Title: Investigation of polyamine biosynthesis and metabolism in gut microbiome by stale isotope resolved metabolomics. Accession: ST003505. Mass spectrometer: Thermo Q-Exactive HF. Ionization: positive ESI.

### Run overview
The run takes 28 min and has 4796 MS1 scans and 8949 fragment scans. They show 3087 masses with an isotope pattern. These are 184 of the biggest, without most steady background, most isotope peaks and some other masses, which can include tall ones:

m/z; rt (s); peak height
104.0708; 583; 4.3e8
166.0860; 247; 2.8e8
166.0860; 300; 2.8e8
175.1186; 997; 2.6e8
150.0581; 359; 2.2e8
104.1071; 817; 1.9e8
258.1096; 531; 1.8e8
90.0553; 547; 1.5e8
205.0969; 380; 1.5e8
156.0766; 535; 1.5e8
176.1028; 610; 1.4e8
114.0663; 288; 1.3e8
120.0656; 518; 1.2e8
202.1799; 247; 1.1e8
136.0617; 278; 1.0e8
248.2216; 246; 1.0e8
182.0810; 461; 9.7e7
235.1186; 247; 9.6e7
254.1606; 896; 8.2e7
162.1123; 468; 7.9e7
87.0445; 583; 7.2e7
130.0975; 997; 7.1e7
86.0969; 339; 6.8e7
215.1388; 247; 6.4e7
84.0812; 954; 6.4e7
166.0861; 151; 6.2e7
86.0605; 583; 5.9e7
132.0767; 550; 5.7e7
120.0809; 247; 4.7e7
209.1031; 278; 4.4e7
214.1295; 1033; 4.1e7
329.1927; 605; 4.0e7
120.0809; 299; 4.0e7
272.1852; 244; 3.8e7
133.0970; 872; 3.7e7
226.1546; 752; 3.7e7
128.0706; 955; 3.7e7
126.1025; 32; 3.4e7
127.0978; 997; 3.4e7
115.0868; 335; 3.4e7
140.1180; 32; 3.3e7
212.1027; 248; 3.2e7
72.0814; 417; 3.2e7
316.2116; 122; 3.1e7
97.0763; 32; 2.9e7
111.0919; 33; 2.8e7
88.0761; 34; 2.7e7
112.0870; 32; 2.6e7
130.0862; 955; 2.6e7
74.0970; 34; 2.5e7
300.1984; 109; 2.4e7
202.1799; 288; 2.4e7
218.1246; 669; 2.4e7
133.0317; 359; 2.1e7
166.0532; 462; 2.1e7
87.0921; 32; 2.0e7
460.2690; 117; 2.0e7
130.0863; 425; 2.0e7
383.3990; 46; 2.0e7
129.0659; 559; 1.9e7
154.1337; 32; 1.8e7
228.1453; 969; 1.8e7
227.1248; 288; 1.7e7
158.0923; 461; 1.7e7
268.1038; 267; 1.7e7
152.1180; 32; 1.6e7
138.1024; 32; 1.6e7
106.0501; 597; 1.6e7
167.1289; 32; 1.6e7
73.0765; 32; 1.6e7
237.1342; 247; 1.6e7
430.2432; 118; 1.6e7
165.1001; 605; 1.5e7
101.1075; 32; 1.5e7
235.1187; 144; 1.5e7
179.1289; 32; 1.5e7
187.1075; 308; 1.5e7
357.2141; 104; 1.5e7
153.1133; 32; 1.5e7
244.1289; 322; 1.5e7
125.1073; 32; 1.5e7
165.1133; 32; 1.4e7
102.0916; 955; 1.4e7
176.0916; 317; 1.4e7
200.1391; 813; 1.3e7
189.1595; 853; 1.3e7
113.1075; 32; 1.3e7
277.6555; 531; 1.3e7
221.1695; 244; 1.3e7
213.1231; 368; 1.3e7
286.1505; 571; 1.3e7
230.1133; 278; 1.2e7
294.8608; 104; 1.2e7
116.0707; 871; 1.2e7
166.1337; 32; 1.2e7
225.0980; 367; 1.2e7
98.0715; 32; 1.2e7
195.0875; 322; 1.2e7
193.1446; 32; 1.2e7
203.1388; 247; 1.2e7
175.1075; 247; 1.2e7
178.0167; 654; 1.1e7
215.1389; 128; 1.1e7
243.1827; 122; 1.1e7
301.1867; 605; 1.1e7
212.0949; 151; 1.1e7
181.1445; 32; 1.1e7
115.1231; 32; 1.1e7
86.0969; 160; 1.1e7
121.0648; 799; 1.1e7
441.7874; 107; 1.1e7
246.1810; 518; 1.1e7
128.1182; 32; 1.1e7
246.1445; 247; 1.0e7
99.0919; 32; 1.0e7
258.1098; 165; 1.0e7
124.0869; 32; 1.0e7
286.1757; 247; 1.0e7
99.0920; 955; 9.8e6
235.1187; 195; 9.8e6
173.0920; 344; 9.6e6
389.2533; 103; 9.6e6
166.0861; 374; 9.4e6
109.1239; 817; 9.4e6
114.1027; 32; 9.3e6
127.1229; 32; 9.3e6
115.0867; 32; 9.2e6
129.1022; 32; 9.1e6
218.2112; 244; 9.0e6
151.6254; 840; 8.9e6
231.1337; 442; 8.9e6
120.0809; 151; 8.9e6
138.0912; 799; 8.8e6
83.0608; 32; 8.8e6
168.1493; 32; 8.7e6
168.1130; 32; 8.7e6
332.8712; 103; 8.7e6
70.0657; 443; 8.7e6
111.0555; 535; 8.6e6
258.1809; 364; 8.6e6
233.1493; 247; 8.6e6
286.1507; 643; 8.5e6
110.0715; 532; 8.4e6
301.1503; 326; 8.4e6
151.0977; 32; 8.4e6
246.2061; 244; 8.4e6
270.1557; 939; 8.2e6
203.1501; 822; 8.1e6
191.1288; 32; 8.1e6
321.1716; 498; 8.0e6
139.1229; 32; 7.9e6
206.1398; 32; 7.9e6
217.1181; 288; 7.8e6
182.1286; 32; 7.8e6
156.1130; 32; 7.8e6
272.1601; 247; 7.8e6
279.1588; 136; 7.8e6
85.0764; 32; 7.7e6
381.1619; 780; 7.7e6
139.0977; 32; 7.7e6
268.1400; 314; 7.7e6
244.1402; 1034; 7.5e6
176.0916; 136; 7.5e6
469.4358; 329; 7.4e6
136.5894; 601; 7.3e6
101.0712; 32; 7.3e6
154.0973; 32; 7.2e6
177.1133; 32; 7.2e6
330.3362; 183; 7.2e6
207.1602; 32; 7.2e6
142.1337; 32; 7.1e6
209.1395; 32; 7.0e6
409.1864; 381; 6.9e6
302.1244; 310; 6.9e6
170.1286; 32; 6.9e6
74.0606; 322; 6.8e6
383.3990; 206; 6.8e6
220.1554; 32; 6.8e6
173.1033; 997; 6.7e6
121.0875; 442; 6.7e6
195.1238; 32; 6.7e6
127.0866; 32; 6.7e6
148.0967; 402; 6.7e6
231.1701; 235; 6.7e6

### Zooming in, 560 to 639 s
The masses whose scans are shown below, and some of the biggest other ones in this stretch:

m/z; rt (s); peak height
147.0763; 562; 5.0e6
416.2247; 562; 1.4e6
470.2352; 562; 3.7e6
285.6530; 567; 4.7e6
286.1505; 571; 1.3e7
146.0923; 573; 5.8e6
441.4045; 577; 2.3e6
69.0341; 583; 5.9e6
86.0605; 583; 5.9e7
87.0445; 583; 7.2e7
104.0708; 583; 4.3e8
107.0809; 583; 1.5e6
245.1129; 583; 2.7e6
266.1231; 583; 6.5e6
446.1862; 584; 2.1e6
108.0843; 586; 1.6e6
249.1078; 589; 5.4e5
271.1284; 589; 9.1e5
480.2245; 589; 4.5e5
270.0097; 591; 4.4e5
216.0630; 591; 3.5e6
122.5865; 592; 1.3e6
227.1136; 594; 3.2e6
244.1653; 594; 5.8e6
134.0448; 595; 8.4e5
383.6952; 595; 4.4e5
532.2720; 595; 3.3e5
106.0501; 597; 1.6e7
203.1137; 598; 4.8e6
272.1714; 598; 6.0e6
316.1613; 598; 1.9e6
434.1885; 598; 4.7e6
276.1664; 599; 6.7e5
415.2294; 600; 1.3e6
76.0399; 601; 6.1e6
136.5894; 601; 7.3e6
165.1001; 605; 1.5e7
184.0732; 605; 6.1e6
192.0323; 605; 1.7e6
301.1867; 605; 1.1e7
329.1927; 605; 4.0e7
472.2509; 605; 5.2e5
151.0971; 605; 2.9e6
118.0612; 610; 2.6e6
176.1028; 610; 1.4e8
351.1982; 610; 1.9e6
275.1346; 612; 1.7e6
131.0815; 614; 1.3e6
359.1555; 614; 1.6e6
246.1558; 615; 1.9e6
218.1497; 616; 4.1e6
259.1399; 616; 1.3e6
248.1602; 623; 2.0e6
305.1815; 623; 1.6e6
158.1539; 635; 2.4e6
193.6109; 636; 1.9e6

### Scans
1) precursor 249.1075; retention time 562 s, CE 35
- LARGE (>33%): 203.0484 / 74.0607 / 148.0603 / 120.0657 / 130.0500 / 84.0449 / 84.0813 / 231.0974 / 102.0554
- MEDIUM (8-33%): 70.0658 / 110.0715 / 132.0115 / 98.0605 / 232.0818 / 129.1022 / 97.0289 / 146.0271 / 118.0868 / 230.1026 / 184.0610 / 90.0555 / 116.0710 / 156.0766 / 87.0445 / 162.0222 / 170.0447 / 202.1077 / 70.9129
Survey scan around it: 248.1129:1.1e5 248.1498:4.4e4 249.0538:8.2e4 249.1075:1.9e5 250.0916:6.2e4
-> C9H17N2O6+; most likely C9H16N2O6 as [M+H]+. No structure assigned. Likely class: Carboxylic acids and derivatives.
Fragment ions: 232.0818 C9H14NO6+ loss of NH3; 231.0974 C9H15N2O5+ loss of H2O; 184.0610 C8H10NO4+; 170.0447 C7H8NO4+; 148.0603 C5H10NO4+; 130.0500 C5H8NO3+; 129.1022 C6H13N2O+; 120.0657 C4H10NO3+; 118.0868 C5H12NO2+; 116.0710 C5H10NO2+; 102.0554 C4H8NO2+; 98.0605 C5H8NO+; 97.0289 C5H5O2+; 90.0555 C3H8NO2+; 87.0445 C4H7O2+; 84.0813 C5H10N+; 84.0449 C4H6NO+; 74.0607 C3H8NO+; 70.0658 C4H8N+

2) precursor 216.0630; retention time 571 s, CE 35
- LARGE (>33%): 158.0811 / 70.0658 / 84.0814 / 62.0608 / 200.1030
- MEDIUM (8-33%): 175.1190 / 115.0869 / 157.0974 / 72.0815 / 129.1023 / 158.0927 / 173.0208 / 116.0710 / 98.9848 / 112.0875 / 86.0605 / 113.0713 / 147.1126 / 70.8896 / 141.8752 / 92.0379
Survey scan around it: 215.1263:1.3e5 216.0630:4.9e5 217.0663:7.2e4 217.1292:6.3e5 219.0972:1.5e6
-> Composition C5H15NO6P+; not identified further. This scan alone may not settle the call.

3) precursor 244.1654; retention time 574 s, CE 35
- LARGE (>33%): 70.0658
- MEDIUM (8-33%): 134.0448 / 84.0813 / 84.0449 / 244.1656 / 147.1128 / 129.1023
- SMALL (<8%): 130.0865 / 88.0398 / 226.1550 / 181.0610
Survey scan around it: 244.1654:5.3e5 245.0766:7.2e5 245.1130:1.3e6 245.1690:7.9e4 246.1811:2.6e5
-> C11H22N3O3+; most likely C11H21N3O3 as [M+H]+. No structure assigned. Likely class: Carboxylic acids and derivatives.
Fragment ions: 244.1656 C11H22N3O3+ (precursor); 226.1550 C11H20N3O2+ loss of H2O; 147.1128 C6H15N2O2+ loss of C5H7NO; 130.0865 C6H12NO2+; 129.1023 C6H13N2O+; 88.0398 C3H6NO2+; 84.0813 C5H10N+; 84.0449 C4H6NO+; 70.0658 C4H8N+
Possible structures for C11H21N3O3 [M+H]+ (probability): Lysylproline, NCCCCC(N)C(=O)N1CCCC1C(=O)O: 0.16; prolyllysine, NCCCCC(NC(=O)C1CCCN1)C(=O)O: 0.14; something else: 0.70

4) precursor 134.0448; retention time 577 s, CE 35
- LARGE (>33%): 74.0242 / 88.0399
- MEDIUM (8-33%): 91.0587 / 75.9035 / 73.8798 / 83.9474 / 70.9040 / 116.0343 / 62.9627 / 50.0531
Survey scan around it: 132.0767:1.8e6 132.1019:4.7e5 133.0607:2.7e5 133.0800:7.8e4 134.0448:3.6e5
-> C4H8NO4+; most likely C4H7NO4 as [M+H]+. No structure assigned. Likely class: Carboxylic acids and derivatives. This scan alone may not settle the call.
Fragment ions: 116.0343 C4H6NO3+ loss of H2O; 88.0399 C3H6NO2+ loss of CH2O2; 74.0242 C2H4NO2+ loss of C2H4O2
Possible structures for C4H7NO4 [M+H]+ (probability): Aspartic acid, NC(CC(=O)O)C(=O)O: 0.43; something else: 0.57

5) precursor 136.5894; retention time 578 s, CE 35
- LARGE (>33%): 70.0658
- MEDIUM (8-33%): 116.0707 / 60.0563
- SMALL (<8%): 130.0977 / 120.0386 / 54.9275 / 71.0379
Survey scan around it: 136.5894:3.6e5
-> Unknown.

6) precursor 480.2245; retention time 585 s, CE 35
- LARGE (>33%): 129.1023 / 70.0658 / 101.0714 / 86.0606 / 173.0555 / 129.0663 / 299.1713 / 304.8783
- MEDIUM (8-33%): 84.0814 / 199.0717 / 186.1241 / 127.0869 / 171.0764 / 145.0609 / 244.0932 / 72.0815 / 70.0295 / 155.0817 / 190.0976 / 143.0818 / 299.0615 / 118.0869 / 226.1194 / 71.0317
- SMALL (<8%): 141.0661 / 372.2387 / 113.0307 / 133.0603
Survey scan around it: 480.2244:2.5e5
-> Fragments with one fitting formula: 173.0555 C6H9N2O4+, 171.0764 C7H11N2O3+, 155.0817 C7H11N2O2+, 145.0609 C5H9N2O3+, 143.0818 C6H11N2O2+, 141.0661 C6H9N2O2+, 129.1023 C6H13N2O+, 129.0663 C5H9N2O2+, 127.0869 C6H11N2O+, 118.0869 C5H12NO2+, 101.0714 C4H9N2O+, 86.0606 C4H8NO+, 84.0814 C5H10N+, 72.0815 C4H10N+, 70.0658 C4H8N+, 70.0295 C3H4NO+. Often a marker: 84.0814 (lysine or pipecolate immonium), 70.0658 (proline immonium); isomers are possible.

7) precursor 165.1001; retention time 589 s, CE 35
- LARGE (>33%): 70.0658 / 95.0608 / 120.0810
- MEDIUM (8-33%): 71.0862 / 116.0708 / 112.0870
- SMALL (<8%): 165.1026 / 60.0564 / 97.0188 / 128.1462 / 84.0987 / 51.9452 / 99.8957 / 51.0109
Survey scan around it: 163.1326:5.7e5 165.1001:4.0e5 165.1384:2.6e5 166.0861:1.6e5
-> C9H13N2O+; most likely C9H12N2O as [M+H]+. No structure assigned.
Fragment ions: 165.1026 C9H13N2O+ (precursor); 120.0810 C8H10N+ loss of CH3NO; 95.0608 C5H7N2+ loss of C4H6O; 71.0862 C5H11+ loss of C4H2N2O; 70.0658 C4H8N+ loss of C5H5NO

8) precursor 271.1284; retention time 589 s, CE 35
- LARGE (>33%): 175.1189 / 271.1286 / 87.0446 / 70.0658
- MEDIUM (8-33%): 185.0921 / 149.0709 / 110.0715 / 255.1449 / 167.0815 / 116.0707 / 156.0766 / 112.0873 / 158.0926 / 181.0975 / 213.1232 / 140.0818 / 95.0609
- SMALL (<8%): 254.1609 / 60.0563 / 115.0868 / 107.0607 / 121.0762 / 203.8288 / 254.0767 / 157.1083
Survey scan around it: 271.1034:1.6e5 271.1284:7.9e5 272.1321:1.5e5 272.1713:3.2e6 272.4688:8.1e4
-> Composition C12H19N2O5+; not identified further. This ion alone may not settle the call.
Fragment ions: 271.1286 C12H19N2O5+ (precursor); 213.1232 C10H17N2O3+ loss of C2H2O2; 185.0921 C8H13N2O3+ loss of C4H6O2; 181.0975 C9H13N2O2+ loss of C3H6O3; 167.0815 C8H11N2O2+; 149.0709 C8H9N2O+; 121.0762 C7H9N2+; 116.0707 C5H10NO2+; 115.0868 C5H11N2O+; 107.0607 C6H7N2+; 95.0609 C5H7N2+; 87.0446 C4H7O2+; 70.0658 C4H8N+

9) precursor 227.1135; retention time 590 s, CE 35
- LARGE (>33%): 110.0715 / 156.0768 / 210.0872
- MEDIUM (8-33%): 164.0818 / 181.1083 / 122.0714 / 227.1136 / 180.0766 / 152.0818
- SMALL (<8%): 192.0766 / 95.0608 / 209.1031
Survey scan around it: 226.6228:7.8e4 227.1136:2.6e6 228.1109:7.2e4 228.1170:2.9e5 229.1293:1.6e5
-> [M+H]+ of Carnosine (C9H14N4O3); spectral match. NCCC(O)=NC(Cc1cnc[nH]1)C(=O)O. Belongs to Peptidomimetics.
Fragment ions: 227.1136 C9H15N4O3+ (precursor); 210.0872 C9H12N3O3+ loss of NH3; 209.1031 C9H13N4O2+ loss of H2O; 192.0766 C9H10N3O2+ loss of H2O + NH3; 181.1083 C8H13N4O+ loss of CH2O2; 180.0766 C8H10N3O2+ loss of CH5NO; 164.0818 C8H10N3O+ loss of CH5NO2; 156.0768 C6H10N3O2+ loss of C3H5NO; 152.0818 C7H10N3O+ loss of C2H5NO2; 122.0714 C6H8N3+; 110.0715 C5H8N3+ histidine immonium; 95.0608 C5H7N2+

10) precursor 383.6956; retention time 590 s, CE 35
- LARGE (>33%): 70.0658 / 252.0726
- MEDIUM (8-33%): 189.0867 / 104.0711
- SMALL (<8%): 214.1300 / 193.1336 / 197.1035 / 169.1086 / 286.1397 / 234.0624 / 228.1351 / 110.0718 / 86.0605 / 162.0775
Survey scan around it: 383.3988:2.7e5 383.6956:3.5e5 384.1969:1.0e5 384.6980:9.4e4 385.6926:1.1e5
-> Fragments with one fitting formula: 169.1086 C7H13N4O+, 110.0718 C5H8N3+, 104.0711 C4H10NO2+, 70.0658 C4H8N+. Often a marker: 70.0658 (proline immonium); isomers are possible. The spectrum may be mixed.

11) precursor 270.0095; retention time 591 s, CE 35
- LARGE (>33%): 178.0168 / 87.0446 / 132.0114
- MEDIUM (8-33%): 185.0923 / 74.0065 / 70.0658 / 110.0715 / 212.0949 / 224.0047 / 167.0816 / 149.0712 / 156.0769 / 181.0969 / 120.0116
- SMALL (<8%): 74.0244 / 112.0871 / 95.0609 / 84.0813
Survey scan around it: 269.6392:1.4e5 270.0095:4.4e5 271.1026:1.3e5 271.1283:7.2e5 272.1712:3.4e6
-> Formula only (level 4): C10H8ClN3O2S, [M+H]+.
Fragment ions: 224.0047 C9H7ClN3S+ loss of CH2O2; 178.0168 C8H5ClN3+ loss of C2H4O2S; 149.0712 C8H9N2O+; 132.0114 C4H6NO2S+; 120.0116 C3H6NO2S+; 95.0609 C5H7N2+; 87.0446 C4H7O2+; 74.0244 C2H4NO2+; 74.0065 C2H4NS+

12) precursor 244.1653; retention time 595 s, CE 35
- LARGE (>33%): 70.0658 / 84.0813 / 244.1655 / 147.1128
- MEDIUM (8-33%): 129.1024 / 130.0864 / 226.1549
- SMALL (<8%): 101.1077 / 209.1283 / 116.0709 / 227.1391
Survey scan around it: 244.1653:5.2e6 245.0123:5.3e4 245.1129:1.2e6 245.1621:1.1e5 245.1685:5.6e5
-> Composition C11H22N3O3+; not identified further.
Fragment ions: 244.1655 C11H22N3O3+ (precursor); 227.1391 C11H19N2O3+ loss of NH3; 226.1549 C11H20N3O2+ loss of H2O; 209.1283 C11H17N2O2+ loss of H2O + NH3; 147.1128 C6H15N2O2+ loss of C5H7NO; 130.0864 C6H12NO2+; 129.1024 C6H13N2O+; 116.0709 C5H10NO2+; 101.1077 C5H13N2+; 84.0813 C5H10N+; 70.0658 C4H8N+

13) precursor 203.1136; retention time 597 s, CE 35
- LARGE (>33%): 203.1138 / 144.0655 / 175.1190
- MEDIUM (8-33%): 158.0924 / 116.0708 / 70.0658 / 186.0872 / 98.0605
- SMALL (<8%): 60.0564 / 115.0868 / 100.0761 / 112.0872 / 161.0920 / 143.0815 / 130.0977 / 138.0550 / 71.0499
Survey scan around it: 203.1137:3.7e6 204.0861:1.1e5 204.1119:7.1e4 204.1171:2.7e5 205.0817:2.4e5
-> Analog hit: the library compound | CCC(=O)NC(CCCN=C(N)N)C(=O)O | [M+H]+ | delta -28.0313 | -C2H4. (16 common, 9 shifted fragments) Ion C7H15N4O3+, neutral C7H14N4O3.
Fragment ions: 203.1138 C7H15N4O3+ (precursor); 186.0872 C7H12N3O3+ loss of NH3; 175.1190 C6H15N4O2+ loss of CO; 161.0920 C6H13N2O3+ loss of CH2N2; 158.0924 C6H12N3O2+ loss of CH3NO; 144.0655 C6H10NO3+ loss of CH5N3; 143.0815 C6H11N2O2+ loss of CH4N2O; 130.0977 C5H12N3O+ loss of C2H3NO2; 116.0708 C5H10NO2+ loss of C2H5N3O; 115.0868 C5H11N2O+ loss of C2H4N2O2; 112.0872 C5H10N3+ loss of C2H5NO3; 100.0761 C5H10NO+; 98.0605 C5H8NO+; 71.0499 C4H7O+; 70.0658 C4H8N+

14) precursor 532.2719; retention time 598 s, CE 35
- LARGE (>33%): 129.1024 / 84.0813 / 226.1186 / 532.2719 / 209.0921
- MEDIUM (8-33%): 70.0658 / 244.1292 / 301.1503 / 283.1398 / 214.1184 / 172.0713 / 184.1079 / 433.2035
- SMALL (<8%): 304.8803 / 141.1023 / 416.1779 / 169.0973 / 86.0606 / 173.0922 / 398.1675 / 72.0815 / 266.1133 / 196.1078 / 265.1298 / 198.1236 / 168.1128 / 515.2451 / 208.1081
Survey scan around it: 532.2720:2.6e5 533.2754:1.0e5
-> C21H38N7O9+; most likely C21H37N7O9 as [M+H]+. No structure assigned.
Fragment ions: 532.2719 C21H38N7O9+ (precursor); 416.1779 C16H26N5O8+; 398.1675 C16H24N5O7+; 266.1133 C12H16N3O4+; 244.1292 C10H18N3O4+; 226.1186 C10H16N3O3+; 214.1184 C9H16N3O3+; 209.0921 C10H13N2O3+; 208.1081 C10H14N3O2+; 198.1236 C9H16N3O2+; 196.1078 C9H14N3O2+; 184.1079 C8H14N3O2+; 173.0922 C7H13N2O3+; 172.0713 C6H10N3O3+; 169.0973 C8H13N2O2+; 168.1128 C8H14N3O+; 141.1023 C7H13N2O+; 129.1024 C6H13N2O+; 86.0606 C4H8NO+; 84.0813 C5H10N+; 72.0815 C4H10N+; 70.0658 C4H8N+
Possible structures for C21H37N7O9 [M+H]+ (probability): CC(C)C(NC(=O)C(CC(N)=O)NC(=O)CNC(=O)C(CCCCN)NC(=O)C(N)CC(=O)O)C(=O)O (in silico): 0.14; something else: 0.86

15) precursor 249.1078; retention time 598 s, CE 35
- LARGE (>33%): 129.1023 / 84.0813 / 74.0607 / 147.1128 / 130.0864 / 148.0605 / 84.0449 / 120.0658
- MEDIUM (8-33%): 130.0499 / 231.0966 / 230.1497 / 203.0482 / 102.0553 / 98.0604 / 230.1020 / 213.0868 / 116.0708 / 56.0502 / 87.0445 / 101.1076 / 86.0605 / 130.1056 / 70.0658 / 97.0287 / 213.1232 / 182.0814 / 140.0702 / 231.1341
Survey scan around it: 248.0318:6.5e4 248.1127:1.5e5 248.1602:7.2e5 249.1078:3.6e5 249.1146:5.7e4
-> C9H17N2O6+; most likely C9H16N2O6 as [M+H]+. No structure assigned. Likely class: Carboxylic acids and derivatives.
Fragment ions: 213.0868 C9H13N2O4+ loss of 2 H2O; 148.0605 C5H10NO4+; 147.1128 C6H15N2O2+; 140.0702 C7H10NO2+; 130.0864 C6H12NO2+; 130.0499 C5H8NO3+; 129.1023 C6H13N2O+; 120.0658 C4H10NO3+; 116.0708 C5H10NO2+; 102.0553 C4H8NO2+; 101.1076 C5H13N2+; 98.0604 C5H8NO+; 97.0287 C5H5O2+; 87.0445 C4H7O2+; 86.0605 C4H8NO+; 84.0813 C5H10N+; 84.0449 C4H6NO+; 74.0607 C3H8NO+; 70.0658 C4H8N+; 56.0502 C3H6N+
Possible structures for C9H16N2O6 [M+H]+ (probability): Thr-Glu, CC(O)C(N)C(=O)NC(CCC(=O)O)C(=O)O: 0.12; gamma-glutamylthreonine, CC(O)C(NC(=O)CCC(N)C(=O)O)C(=O)O: 0.03; something else: 0.85

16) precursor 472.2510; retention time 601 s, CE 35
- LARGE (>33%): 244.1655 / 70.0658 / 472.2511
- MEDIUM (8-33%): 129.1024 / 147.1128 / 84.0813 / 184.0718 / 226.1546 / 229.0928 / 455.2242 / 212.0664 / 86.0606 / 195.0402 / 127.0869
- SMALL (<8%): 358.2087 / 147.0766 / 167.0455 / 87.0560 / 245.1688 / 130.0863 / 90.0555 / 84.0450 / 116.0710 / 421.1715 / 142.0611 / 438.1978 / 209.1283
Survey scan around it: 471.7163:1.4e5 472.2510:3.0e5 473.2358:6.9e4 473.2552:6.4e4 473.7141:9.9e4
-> C19H34N7O7+; most likely C19H33N7O7 as [M+H]+. No structure assigned. Likely class: Polypeptides.
Fragment ions: 472.2511 C19H34N7O7+ (precursor); 358.2087 C15H28N5O5+; 244.1655 C11H22N3O3+; 212.0664 C8H10N3O4+; 209.1283 C11H17N2O2+; 195.0402 C8H7N2O4+; 184.0718 C7H10N3O3+; 167.0455 C7H7N2O3+; 147.1128 C6H15N2O2+; 147.0766 C5H11N2O3+; 142.0611 C5H8N3O2+; 130.0863 C6H12NO2+; 129.1024 C6H13N2O+; 127.0869 C6H11N2O+; 116.0710 C5H10NO2+; 90.0555 C3H8NO2+; 87.0560 C3H7N2O+; 86.0606 C4H8NO+; 84.0813 C5H10N+; 84.0450 C4H6NO+; 70.0658 C4H8N+
Possible structures for C19H33N7O7 [M+H]+ (probability): NCCCCC(NC(=O)C1CCCN1C(=O)C(CC(N)=O)NC(=O)C(N)CC(N)=O)C(=O)O (in silico): 0.19; something else: 0.81

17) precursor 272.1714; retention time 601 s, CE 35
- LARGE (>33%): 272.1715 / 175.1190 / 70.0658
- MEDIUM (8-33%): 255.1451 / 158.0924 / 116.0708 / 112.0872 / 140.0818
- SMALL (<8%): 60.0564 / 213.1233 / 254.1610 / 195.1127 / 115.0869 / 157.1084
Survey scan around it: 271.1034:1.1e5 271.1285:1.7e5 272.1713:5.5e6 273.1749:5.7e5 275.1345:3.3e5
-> C11H21N5O3, [M+H]+: Prolylarginine or an isomer (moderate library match). N=C(N)NCCCC(NC(=O)C1CCCN1)C(=O)O. Compound class: Organic acids and derivatives > Carboxylic acids and derivatives.
Fragment ions: 272.1715 C11H22N5O3+ (precursor); 255.1451 C11H19N4O3+ loss of NH3; 254.1610 C11H20N5O2+ loss of H2O; 213.1233 C10H17N2O3+ loss of CH5N3; 195.1127 C10H15N2O2+ loss of CH7N3O; 175.1190 C6H15N4O2+ loss of C5H7NO; 158.0924 C6H12N3O2+; 157.1084 C6H13N4O+; 140.0818 C6H10N3O+; 116.0708 C5H10NO2+; 115.0869 C5H11N2O+; 112.0872 C5H10N3+; 70.0658 C4H8N+

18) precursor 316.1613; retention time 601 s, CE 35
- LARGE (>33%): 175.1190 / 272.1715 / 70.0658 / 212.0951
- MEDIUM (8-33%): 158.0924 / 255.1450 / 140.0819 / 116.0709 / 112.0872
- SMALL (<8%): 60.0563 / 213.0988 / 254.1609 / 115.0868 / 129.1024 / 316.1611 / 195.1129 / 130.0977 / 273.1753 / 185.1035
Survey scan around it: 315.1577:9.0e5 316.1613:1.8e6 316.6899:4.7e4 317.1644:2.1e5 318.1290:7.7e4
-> C12H22N5O5+; most likely C12H21N5O5 as [M+H]+. No structure assigned. Likely class: Carboxylic acids and derivatives.
Fragment ions: 316.1611 C12H22N5O5+ (precursor); 272.1715 C11H22N5O3+ loss of CO2; 255.1450 C11H19N4O3+ loss of CH3NO2; 254.1609 C11H20N5O2+ loss of CH2O3; 195.1129 C10H15N2O2+; 185.1035 C7H13N4O2+; 175.1190 C6H15N4O2+; 158.0924 C6H12N3O2+; 140.0819 C6H10N3O+; 130.0977 C5H12N3O+; 129.1024 C6H13N2O+; 116.0709 C5H10NO2+; 115.0868 C5H11N2O+; 112.0872 C5H10N3+; 70.0658 C4H8N+
Possible structures for C12H21N5O5 [M+H]+ (probability): NC(N)=NCCCC(NC(=O)C1CCCN1C(=O)O)C(=O)O (in silico): 0.15; something else: 0.85

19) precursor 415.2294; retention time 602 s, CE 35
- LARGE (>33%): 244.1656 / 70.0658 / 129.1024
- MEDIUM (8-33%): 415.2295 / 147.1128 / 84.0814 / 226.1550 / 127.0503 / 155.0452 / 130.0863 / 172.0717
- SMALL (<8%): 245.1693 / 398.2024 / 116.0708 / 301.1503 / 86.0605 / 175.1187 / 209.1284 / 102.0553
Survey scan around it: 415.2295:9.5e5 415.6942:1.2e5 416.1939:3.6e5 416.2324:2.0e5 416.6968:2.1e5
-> C17H31N6O6+; most likely C17H30N6O6 as [M+H]+. No structure assigned.
Fragment ions: 415.2295 C17H31N6O6+ (precursor); 301.1503 C12H21N4O5+; 244.1656 C11H22N3O3+; 226.1550 C11H20N3O2+; 209.1284 C11H17N2O2+; 175.1187 C6H15N4O2+; 172.0717 C6H10N3O3+; 155.0452 C6H7N2O3+; 147.1128 C6H15N2O2+; 130.0863 C6H12NO2+; 129.1024 C6H13N2O+; 127.0503 C5H7N2O2+; 116.0708 C5H10NO2+; 102.0553 C4H8NO2+; 86.0605 C4H8NO+; 84.0814 C5H10N+; 70.0658 C4H8N+
Possible structures for C17H30N6O6 [M+H]+ (probability): NCCCCC(NC(=O)C1CCCN1C(=O)C(CC(N)=O)NC(=O)CN)C(=O)O (in silico): 0.11; something else: 0.89

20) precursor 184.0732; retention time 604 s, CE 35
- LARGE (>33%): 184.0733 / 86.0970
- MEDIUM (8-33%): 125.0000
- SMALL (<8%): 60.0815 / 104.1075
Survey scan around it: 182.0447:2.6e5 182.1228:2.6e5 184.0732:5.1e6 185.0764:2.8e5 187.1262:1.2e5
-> Composition C5H15NO4P+; not identified further.
Fragment ions: 184.0733 C5H15NO4P+ (precursor); 125.0000 C2H6O4P+ loss of C3H9N; 104.1075 C5H14NO+ loss of HPO3; 86.0970 C5H12N+ loss of H3PO4; 60.0815 C3H10N+

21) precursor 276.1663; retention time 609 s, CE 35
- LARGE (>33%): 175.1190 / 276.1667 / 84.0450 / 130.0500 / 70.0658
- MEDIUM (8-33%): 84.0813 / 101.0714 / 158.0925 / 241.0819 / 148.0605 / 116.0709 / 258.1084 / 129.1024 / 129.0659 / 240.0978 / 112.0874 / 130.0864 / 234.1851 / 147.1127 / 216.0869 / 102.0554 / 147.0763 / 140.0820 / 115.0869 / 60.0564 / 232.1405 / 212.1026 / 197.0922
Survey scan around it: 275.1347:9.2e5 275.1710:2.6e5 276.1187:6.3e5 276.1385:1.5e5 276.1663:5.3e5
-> C10H22N5O4+; most likely C10H21N5O4 as [M+H]+. No structure assigned. Likely class: Carboxylic acids and derivatives.
Fragment ions: 276.1667 C10H22N5O4+ (precursor); 232.1405 C8H18N5O3+ loss of C2H4O; 216.0869 C7H12N4O4+•; 212.1026 C9H14N3O3+; 197.0922 C9H13N2O3+; 175.1190 C6H15N4O2+; 158.0925 C6H12N3O2+; 148.0605 C5H10NO4+; 147.1127 C6H15N2O2+; 147.0763 C5H11N2O3+; 140.0820 C6H10N3O+; 130.0864 C6H12NO2+; 130.0500 C5H8NO3+; 129.1024 C6H13N2O+; 129.0659 C5H9N2O2+; 116.0709 C5H10NO2+; 115.0869 C5H11N2O+; 112.0874 C5H10N3+; 102.0554 C4H8NO2+; 101.0714 C4H9N2O+; 84.0813 C5H10N+; 84.0450 C4H6NO+; 70.0658 C4H8N+
Possible structures for C10H21N5O4 [M+H]+ (probability): Arginylthreonine, CC(O)C(NC(=O)C(N)CCCNC(=N)N)C(=O)O: 0.23; CC(O)C(N)C(=O)NC(CCCN=C(N)N)C(=O)O: 0.18; something else: 0.59

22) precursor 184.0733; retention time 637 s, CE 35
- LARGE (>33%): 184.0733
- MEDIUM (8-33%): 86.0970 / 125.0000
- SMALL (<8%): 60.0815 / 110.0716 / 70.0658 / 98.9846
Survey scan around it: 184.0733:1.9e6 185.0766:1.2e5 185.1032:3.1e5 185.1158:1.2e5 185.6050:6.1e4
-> Composition C5H15NO4P+; not identified further.
Fragment ions: 184.0733 C5H15NO4P+ (precursor); 125.0000 C2H6O4P+ loss of C3H9N; 98.9846 H4O4P+ loss of C5H11N; 86.0970 C5H12N+ loss of H3PO4; 70.0658 C4H8N+; 60.0815 C3H10N+

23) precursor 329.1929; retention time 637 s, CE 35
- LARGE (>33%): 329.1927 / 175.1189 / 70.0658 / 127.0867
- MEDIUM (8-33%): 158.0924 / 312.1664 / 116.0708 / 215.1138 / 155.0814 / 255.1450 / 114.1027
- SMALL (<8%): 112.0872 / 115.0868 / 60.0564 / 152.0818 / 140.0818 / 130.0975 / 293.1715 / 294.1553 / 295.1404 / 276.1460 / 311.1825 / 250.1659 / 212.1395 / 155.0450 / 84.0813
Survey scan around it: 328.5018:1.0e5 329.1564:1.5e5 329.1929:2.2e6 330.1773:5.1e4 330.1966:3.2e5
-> This mass peaks at the same time as that of scan 7, and the two masses fit one molecule, C9H12N2O, as [M+H]+ there and [2M+H]+ here. Going by this scan only: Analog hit: a known compound | CCC(C)C(N)C(=O)N1CCCC1C(=O)NC(CCCN=C(N)N)C(=O)O | [M+H]+ | delta -56.0626 | -C4H8. (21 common, 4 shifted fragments) Likely C13H24N6O4, observed as [M+H]+. The link is tentative.
Fragment ions: 329.1927 C13H25N6O4+ (precursor); 312.1664 C13H22N5O4+ loss of NH3; 311.1825 C13H23N6O3+ loss of H2O; 255.1450 C11H19N4O3+ loss of C2H6N2O; 212.1395 C10H18N3O2+; 175.1189 C6H15N4O2+; 158.0924 C6H12N3O2+; 155.0814 C7H11N2O2+; 155.0450 C6H7N2O3+; 140.0818 C6H10N3O+; 130.0975 C5H12N3O+; 127.0867 C6H11N2O+; 116.0708 C5H10NO2+; 115.0868 C5H11N2O+; 114.1027 C5H12N3+; 112.0872 C5H10N3+; 84.0813 C5H10N+; 70.0658 C4H8N+

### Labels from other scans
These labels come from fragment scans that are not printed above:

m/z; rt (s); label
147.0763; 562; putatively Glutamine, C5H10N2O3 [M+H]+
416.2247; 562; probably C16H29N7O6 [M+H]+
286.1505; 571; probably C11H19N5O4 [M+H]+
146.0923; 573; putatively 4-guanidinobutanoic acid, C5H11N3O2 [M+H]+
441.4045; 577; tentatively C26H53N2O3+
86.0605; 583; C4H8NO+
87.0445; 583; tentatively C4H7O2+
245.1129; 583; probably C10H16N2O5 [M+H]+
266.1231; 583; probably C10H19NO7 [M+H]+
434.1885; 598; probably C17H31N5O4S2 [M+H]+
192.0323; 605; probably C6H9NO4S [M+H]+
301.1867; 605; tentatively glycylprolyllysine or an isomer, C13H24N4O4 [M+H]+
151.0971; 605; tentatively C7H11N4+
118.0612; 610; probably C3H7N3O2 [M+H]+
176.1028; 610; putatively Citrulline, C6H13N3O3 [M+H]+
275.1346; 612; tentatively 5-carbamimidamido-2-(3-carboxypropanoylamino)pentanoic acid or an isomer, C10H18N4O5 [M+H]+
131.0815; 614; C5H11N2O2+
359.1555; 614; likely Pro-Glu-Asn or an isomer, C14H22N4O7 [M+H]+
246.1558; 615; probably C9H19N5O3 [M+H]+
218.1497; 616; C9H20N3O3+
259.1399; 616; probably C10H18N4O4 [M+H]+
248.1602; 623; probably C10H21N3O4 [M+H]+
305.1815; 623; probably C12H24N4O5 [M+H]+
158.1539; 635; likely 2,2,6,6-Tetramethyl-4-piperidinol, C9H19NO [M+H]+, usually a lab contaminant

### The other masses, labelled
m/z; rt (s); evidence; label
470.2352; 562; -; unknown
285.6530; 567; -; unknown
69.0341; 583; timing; probably [M+H-H2O]+ of the molecule that gives 87.0445 (tentatively C4H6O2)
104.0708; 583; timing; probably [M+NH4]+ of the molecule that gives 87.0445 (tentatively C4H6O2)
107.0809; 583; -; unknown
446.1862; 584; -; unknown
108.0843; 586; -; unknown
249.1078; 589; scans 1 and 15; probably C9H16N2O6 [M+H]+
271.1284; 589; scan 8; probably C12H19N2O5+
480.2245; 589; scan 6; unknown
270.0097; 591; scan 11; probably C10H8ClN3O2S [M+H]+
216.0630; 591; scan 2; probably C5H15NO6P+
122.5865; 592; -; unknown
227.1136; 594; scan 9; putatively Carnosine, C9H14N4O3 [M+H]+
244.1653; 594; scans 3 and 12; probably C11H21N3O3 [M+H]+
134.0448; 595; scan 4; probably C4H7NO4 [M+H]+
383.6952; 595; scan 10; unknown
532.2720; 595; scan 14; probably C21H37N7O9 [M+H]+
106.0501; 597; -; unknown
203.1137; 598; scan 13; probably C7H14N4O3 [M+H]+
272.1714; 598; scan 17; tentatively Prolylarginine or an isomer, C11H21N5O3 [M+H]+
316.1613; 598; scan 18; probably C12H21N5O5 [M+H]+
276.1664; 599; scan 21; probably C10H21N5O4 [M+H]+
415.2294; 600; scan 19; probably C17H30N6O6 [M+H]+
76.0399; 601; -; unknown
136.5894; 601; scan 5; unknown
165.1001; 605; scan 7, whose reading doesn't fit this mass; unknown
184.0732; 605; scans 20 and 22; C5H15NO4P+
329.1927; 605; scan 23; probably C13H24N6O4 [M+H]+
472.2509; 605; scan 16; probably C19H33N7O7 [M+H]+
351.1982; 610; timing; probably [2M+H]+ of the molecule that gives 176.1028 (putatively Citrulline)
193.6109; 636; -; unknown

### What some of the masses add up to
- At 583 s, 3 masses probably come from one molecule, C4H6O2: 87.0445 [M+H]+, 104.0708 [M+NH4]+ and 69.0341 [M+H-H2O]+.
- At 610 s, 2 masses probably come from one molecule, putatively Citrulline (C6H13N3O3): 176.1028 [M+H]+ and 351.1982 [2M+H]+.